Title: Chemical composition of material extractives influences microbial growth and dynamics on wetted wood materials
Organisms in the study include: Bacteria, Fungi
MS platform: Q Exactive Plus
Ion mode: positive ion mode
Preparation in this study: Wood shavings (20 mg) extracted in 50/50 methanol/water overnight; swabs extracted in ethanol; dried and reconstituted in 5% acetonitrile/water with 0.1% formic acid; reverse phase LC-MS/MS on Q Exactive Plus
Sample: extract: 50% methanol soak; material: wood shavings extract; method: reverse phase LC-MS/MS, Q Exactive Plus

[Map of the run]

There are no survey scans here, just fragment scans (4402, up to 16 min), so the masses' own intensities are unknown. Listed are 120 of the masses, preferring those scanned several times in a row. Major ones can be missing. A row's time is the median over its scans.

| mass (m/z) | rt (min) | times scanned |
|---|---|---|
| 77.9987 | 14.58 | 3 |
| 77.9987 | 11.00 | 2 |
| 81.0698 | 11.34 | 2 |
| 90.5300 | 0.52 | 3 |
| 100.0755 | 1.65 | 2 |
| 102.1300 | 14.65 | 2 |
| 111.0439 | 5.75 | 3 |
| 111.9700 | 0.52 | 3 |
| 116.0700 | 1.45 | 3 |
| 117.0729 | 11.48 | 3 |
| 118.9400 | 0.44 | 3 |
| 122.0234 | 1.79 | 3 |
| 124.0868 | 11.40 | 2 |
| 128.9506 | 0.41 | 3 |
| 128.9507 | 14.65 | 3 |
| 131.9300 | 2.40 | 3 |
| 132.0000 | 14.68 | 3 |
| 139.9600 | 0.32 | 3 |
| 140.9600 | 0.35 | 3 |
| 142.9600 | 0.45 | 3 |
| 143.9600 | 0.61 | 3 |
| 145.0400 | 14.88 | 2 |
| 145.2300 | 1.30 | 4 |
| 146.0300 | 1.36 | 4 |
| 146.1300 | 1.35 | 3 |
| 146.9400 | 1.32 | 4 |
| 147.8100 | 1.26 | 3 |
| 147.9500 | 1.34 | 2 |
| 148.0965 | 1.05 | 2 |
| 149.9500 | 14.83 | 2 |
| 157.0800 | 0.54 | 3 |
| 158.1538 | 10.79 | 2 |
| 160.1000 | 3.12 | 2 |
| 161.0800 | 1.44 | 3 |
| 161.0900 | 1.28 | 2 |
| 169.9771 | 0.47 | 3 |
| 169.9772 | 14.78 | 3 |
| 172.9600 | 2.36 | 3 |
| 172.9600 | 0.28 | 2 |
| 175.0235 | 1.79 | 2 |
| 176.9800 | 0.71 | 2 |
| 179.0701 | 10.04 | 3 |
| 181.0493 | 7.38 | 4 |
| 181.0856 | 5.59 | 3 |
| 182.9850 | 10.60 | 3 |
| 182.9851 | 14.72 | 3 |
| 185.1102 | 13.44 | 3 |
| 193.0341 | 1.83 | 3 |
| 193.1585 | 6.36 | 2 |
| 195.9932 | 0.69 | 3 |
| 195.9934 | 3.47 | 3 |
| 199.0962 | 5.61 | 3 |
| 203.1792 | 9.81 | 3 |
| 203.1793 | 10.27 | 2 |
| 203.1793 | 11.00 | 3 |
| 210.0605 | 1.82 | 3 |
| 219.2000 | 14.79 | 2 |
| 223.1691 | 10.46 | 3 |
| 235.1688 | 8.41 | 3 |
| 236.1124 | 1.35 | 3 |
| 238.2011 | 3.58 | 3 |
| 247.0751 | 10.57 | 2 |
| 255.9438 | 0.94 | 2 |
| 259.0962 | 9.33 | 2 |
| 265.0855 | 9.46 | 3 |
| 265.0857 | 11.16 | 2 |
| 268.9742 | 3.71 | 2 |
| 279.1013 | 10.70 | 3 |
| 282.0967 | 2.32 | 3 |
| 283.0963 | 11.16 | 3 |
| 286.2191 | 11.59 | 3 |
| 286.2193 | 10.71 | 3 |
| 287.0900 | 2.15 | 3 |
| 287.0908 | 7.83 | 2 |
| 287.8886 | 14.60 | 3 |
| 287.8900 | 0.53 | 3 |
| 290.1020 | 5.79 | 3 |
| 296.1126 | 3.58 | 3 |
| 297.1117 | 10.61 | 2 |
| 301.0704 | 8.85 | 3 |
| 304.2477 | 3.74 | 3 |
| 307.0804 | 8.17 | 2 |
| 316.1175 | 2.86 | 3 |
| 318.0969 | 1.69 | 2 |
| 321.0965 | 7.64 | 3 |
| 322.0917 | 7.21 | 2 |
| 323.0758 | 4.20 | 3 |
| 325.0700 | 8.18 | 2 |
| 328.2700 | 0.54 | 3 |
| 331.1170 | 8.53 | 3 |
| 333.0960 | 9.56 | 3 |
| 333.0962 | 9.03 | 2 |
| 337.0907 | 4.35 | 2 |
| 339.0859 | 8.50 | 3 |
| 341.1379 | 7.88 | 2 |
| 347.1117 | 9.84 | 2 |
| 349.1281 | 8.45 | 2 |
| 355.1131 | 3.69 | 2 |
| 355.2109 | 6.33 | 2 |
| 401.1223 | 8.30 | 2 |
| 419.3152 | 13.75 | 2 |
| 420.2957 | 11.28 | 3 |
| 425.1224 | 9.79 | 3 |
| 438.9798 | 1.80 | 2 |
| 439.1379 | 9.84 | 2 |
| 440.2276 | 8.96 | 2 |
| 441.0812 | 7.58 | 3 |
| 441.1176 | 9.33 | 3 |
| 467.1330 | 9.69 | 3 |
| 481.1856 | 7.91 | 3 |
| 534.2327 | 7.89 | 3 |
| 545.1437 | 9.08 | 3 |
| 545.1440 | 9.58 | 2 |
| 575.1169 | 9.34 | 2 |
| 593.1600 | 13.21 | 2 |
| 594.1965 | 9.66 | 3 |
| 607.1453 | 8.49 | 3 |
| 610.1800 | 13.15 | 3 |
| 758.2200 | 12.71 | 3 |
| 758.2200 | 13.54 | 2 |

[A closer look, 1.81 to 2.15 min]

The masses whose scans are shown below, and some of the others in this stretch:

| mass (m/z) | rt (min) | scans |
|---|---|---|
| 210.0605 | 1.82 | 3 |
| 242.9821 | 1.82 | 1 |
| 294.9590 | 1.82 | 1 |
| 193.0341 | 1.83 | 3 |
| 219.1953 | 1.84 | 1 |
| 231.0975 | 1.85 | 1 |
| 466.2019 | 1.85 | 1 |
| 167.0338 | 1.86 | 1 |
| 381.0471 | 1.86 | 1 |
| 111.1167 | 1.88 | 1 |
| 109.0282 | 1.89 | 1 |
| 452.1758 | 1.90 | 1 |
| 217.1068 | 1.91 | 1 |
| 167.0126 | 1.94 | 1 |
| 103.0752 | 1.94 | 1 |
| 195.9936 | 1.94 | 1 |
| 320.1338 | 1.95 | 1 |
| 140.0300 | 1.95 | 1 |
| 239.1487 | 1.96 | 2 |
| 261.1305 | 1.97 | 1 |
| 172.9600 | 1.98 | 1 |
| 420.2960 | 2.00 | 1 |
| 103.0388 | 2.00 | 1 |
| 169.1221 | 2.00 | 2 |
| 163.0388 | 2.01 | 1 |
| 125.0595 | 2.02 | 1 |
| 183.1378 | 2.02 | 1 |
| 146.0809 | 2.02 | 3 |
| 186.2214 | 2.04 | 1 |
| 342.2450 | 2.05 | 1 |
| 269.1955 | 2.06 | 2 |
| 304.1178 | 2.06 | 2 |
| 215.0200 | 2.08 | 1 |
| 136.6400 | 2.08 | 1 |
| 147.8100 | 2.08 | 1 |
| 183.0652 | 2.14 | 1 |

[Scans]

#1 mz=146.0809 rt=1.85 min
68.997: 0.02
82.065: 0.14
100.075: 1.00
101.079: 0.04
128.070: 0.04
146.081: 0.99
The ion is C6H12NO3+. Class: Carboxylic acids and derivatives.

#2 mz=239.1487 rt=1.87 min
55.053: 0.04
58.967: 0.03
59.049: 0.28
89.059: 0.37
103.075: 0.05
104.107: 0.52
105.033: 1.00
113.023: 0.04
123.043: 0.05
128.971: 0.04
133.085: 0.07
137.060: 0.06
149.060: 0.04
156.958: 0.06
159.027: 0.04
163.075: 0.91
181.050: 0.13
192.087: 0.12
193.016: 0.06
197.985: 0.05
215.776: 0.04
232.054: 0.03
Peaks explained: 105.033 C7H5O+, 89.059 C4H9O2+. [M+H]+ of C10H22O6; a weak lead is pentaethylene glycol, OCCOCCOCCOCCOCCO or something close to it. Some main peaks are unassigned, so the spectrum may be mixed.

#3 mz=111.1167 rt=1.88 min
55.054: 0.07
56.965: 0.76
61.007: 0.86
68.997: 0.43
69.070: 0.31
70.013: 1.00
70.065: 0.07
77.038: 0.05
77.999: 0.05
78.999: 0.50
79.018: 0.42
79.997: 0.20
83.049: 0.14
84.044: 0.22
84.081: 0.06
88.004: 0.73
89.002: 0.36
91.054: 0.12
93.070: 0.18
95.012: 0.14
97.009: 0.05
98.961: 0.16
Mass differences fit C3H6 to 69.070. Best ion formula, uncertain: C8H15+. This scan alone may not settle the call. Some main peaks are unassigned, so the spectrum may be mixed.

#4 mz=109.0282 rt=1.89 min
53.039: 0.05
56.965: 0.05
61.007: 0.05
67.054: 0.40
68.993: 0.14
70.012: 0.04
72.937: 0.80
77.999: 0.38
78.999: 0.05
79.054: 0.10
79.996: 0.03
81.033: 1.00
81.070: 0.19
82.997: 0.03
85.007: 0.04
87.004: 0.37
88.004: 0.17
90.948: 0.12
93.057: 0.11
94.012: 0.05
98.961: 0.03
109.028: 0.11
Mass differences fit CO to 81.033. Fragment formulas: 81.033 C5H5O+, 53.039 C4H5+. The ion is C6H5O2+. Some main peaks are unassigned, so the spectrum may be mixed.

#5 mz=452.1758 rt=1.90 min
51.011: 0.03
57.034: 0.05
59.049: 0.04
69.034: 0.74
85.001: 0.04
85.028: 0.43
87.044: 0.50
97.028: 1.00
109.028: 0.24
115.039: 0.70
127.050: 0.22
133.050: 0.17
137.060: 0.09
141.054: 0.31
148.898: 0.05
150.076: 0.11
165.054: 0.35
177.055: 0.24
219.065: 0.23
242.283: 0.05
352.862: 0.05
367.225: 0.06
Fragment formulas: 115.039 C5H7O3+, 97.028 C5H5O2+, 69.034 C4H5O+. [M+NH4]+ of C18H26O12; a weak lead is COc1cc(OC2OC(COC3OCC(O)(CO)C3O)C(O)C(O)C2O)ccc1O or something close to it.
Ranked candidates for C18H26O12 [M+NH4]+:
  COc1cc(OC2OC(COC3OCC(O)(CO)C3O)C(O)C(O)C2O)ccc1O 0.32
  COc1cc(OC2OC(CO)C(O)C(O)C2OC2OCC(O)(CO)C2O)ccc1O 0.05
  none of these 0.63

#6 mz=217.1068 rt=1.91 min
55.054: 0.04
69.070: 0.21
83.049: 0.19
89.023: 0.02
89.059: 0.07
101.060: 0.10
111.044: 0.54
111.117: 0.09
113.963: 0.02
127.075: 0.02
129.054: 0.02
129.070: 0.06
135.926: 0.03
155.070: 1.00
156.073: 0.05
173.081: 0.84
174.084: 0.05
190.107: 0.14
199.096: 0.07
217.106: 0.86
Assigned product ions: 173.081 C8H13O4+, 155.070 C8H11O3+, 111.044 C6H7O2+. The ion is C10H17O5+.

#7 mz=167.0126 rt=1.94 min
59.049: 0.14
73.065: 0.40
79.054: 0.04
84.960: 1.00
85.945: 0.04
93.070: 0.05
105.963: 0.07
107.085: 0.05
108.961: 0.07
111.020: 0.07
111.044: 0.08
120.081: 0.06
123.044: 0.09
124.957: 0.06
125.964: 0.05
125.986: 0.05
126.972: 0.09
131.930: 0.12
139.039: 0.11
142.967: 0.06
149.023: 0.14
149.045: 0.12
By mass alone: 59.049 C3H7O+.

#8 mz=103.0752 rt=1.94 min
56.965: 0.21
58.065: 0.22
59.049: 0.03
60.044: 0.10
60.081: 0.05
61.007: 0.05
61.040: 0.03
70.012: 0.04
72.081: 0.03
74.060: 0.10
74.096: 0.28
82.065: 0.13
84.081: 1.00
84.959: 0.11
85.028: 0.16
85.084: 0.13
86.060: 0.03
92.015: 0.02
By mass alone: 74.060 C3H8NO+, 60.044 C2H6NO+, 58.065 C3H8N+.

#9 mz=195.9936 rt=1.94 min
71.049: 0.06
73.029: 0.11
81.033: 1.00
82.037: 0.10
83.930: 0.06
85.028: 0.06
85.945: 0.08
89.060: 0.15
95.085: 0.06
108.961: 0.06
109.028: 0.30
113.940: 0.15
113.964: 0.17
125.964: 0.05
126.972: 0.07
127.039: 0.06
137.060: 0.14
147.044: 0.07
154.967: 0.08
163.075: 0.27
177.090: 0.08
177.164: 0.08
Unknown.

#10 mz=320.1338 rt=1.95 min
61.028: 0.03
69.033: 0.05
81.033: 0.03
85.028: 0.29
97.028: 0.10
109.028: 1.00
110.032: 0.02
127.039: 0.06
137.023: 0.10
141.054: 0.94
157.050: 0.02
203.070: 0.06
Assigned product ions: 141.054 C7H9O3+, 109.028 C6H5O2+, 97.028 C5H5O2+, 85.028 C4H5O2+. The ion is C13H22NO8+.

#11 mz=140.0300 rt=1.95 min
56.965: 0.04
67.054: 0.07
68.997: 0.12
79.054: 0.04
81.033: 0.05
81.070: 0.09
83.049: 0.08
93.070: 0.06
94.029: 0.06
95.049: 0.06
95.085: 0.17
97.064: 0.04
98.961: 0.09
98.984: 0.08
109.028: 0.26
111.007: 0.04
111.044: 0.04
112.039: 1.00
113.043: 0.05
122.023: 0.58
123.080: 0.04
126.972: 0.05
By mass alone: 95.049 C6H7O+, 67.054 C5H7+.

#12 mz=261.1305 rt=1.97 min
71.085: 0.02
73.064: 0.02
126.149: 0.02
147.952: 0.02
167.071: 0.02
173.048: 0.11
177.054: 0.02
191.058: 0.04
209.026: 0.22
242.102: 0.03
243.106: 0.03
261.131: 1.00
Elutes with scan 2, and the two masses fit one molecule, C10H22O6, as [M+H]+ there and [M+Na]+ here. That would make the ion C10H22NaO6+.

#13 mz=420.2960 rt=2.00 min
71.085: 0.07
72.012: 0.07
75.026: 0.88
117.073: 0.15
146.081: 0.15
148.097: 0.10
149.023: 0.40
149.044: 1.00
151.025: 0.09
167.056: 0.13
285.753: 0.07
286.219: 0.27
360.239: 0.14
By mass alone: 149.044 C5H9O5+, 148.097 C6H14NO3+, 146.081 C6H12NO3+, 71.085 C5H11+.

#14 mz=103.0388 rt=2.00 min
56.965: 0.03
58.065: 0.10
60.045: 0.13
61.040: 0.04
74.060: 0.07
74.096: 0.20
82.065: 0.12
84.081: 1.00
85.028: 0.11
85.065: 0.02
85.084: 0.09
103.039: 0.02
Mass differences fit H2O to 85.028. By mass alone: 85.028 C4H5O2+.

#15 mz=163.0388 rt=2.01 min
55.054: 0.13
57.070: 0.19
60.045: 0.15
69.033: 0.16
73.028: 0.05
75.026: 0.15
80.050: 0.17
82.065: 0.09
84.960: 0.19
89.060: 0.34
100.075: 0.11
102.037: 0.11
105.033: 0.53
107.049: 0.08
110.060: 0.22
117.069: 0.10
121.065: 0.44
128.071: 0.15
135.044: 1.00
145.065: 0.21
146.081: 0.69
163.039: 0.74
Mass differences fit CO to 135.044. Assigned product ions: 135.044 C8H7O2+, 105.033 C7H5O+. The ion is C9H7O3+.

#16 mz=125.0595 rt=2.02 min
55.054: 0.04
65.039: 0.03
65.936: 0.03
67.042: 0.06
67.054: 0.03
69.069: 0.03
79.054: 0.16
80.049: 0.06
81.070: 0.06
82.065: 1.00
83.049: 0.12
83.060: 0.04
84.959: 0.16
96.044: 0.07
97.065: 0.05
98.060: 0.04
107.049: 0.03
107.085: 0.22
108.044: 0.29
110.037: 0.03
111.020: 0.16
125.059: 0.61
Mass differences fit C2H2O to 83.049, CH2O2 to 79.054. Peaks explained: 97.065 C6H9O+, 83.049 C5H7O+, 81.070 C6H9+, 79.054 C6H7+. C7H9O2+; most likely C7H8O2 as [M+H]+. No structure assigned.

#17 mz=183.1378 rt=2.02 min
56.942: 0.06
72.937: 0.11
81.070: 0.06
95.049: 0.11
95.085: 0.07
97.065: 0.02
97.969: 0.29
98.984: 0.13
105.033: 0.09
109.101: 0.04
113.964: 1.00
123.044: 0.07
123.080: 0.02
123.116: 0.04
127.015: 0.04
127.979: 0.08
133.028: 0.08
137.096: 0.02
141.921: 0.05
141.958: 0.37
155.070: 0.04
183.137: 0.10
Peaks explained: 95.085 C7H11+, 95.049 C6H7O+, 81.070 C6H9+. C11H19O2+; most likely C11H18O2 as [M+H]+. No structure assigned. Some main peaks are unassigned, so the spectrum may be mixed.

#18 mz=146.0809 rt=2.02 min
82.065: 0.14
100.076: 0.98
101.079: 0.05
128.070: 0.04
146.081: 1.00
Assigned ions: 128.070 C6H10NO2+, 100.076 C5H10NO+, 82.065 C5H8N+. C6H12NO3+; most likely C6H11NO3 as [M+H]+. No structure assigned. Class: Carboxylic acids and derivatives.
Ranked candidates for C6H11NO3 [M+H]+:
  CN1CC(O)CC1C(=O)O 0.20
  O=C(O)C1CCC(O)CN1 0.09
  none of these 0.71

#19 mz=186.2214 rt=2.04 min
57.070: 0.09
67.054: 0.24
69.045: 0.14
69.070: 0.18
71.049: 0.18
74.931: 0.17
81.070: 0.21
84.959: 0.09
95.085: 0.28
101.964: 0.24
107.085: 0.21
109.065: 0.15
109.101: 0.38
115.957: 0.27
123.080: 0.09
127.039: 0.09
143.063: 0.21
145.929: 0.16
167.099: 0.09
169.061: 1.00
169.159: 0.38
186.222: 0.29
Best ion formula, uncertain: C12H28N+. Some main peaks are unassigned, so the spectrum may be mixed.

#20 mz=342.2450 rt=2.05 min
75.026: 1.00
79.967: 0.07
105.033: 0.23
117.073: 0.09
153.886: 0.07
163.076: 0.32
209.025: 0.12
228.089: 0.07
Tentative formulas, best first: C19H36NO2S+ 0.54. If right, neutral C19H35NO2S, [M+H]+. Under C19H36NO2S+: assigned product ions: 163.076 C10H11O2+, 75.026 C3H7S+.

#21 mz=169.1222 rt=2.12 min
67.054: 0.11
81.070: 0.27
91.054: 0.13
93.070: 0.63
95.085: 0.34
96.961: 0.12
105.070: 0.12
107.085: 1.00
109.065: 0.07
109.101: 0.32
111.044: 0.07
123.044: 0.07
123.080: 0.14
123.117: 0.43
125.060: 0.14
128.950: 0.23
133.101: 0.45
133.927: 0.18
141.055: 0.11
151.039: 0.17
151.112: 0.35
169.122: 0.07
Fragment formulas: 151.112 C10H15O+, 133.101 C10H13+, 123.117 C9H15+, 107.085 C8H11+, 95.085 C7H11+, 93.070 C7H9+. C10H17O2+; most likely C10H16O2 as [M+H]+. No structure assigned.

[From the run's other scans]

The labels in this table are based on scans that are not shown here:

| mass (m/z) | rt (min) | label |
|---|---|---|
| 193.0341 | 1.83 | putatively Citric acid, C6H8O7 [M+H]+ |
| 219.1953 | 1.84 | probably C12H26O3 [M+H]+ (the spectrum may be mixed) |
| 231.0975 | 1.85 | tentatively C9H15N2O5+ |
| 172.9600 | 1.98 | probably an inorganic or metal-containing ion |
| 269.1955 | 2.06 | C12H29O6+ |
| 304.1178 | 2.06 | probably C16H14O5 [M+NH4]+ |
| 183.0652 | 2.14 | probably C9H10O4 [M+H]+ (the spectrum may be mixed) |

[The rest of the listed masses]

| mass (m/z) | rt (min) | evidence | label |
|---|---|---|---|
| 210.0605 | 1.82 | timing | probably [M+NH4]+ of the molecule that gives 193.0341 (putatively Citric acid) |
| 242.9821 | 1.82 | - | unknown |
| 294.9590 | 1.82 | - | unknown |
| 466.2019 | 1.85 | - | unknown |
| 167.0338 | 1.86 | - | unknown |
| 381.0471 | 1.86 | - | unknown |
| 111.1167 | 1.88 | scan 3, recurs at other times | tentatively C8H15+ (the spectrum may be mixed) (perhaps background, or a peak's tail) |
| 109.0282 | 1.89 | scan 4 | probably C6H5O2+ (the spectrum may be mixed) |
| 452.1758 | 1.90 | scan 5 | tentatively COc1cc(OC2OC(COC3OCC(O)(CO)C3O)C(O)C(O)C2O)ccc1O or an isomer, C18H26O12 [M+NH4]+ |
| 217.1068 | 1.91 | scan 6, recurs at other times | C10H17O5+ (perhaps background, or a peak's tail) |
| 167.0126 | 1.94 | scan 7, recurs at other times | unknown (perhaps background, or a peak's tail) |
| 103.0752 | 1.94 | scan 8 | unknown |
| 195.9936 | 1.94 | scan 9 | unknown |
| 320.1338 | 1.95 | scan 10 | C13H22NO8+ |
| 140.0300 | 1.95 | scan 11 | unknown |
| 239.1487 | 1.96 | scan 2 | tentatively pentaethylene glycol or an isomer, C10H22O6 [M+H]+ (the spectrum may be mixed), usually a lab contaminant |
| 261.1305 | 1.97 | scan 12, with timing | probably [M+Na]+ of the molecule that gives 239.1487 (tentatively pentaethylene glycol or an isomer), usually a lab contaminant |
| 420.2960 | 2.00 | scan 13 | unknown |
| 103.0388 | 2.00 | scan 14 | unknown |
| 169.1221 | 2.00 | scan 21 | probably C10H16O2 [M+H]+ |
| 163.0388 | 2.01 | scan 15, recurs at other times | probably C9H7O3+ (perhaps background, or a peak's tail) |
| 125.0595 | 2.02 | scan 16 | probably C7H8O2 [M+H]+ |
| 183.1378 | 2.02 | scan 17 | probably C11H18O2 [M+H]+ (the spectrum may be mixed) |
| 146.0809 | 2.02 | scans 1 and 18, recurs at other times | probably C6H11NO3 [M+H]+ (perhaps background, or a peak's tail) |
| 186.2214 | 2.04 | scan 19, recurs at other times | tentatively C12H28N+ (the spectrum may be mixed) (perhaps background, or a peak's tail) |
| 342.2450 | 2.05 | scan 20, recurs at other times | unknown (perhaps background, or a peak's tail) |
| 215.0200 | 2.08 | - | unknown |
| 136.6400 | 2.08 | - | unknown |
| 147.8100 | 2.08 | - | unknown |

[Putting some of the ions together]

- At 1.83 min, 2 masses probably come from one molecule, putatively Citric acid (C6H8O7): 193.0341 [M+H]+ and 210.0605 [M+NH4]+.
- At 1.96 min, 2 masses probably come from one molecule, tentatively pentaethylene glycol or an isomer (C10H22O6), usually a lab contaminant: 239.1487 [M+H]+ and 261.1305 [M+Na]+.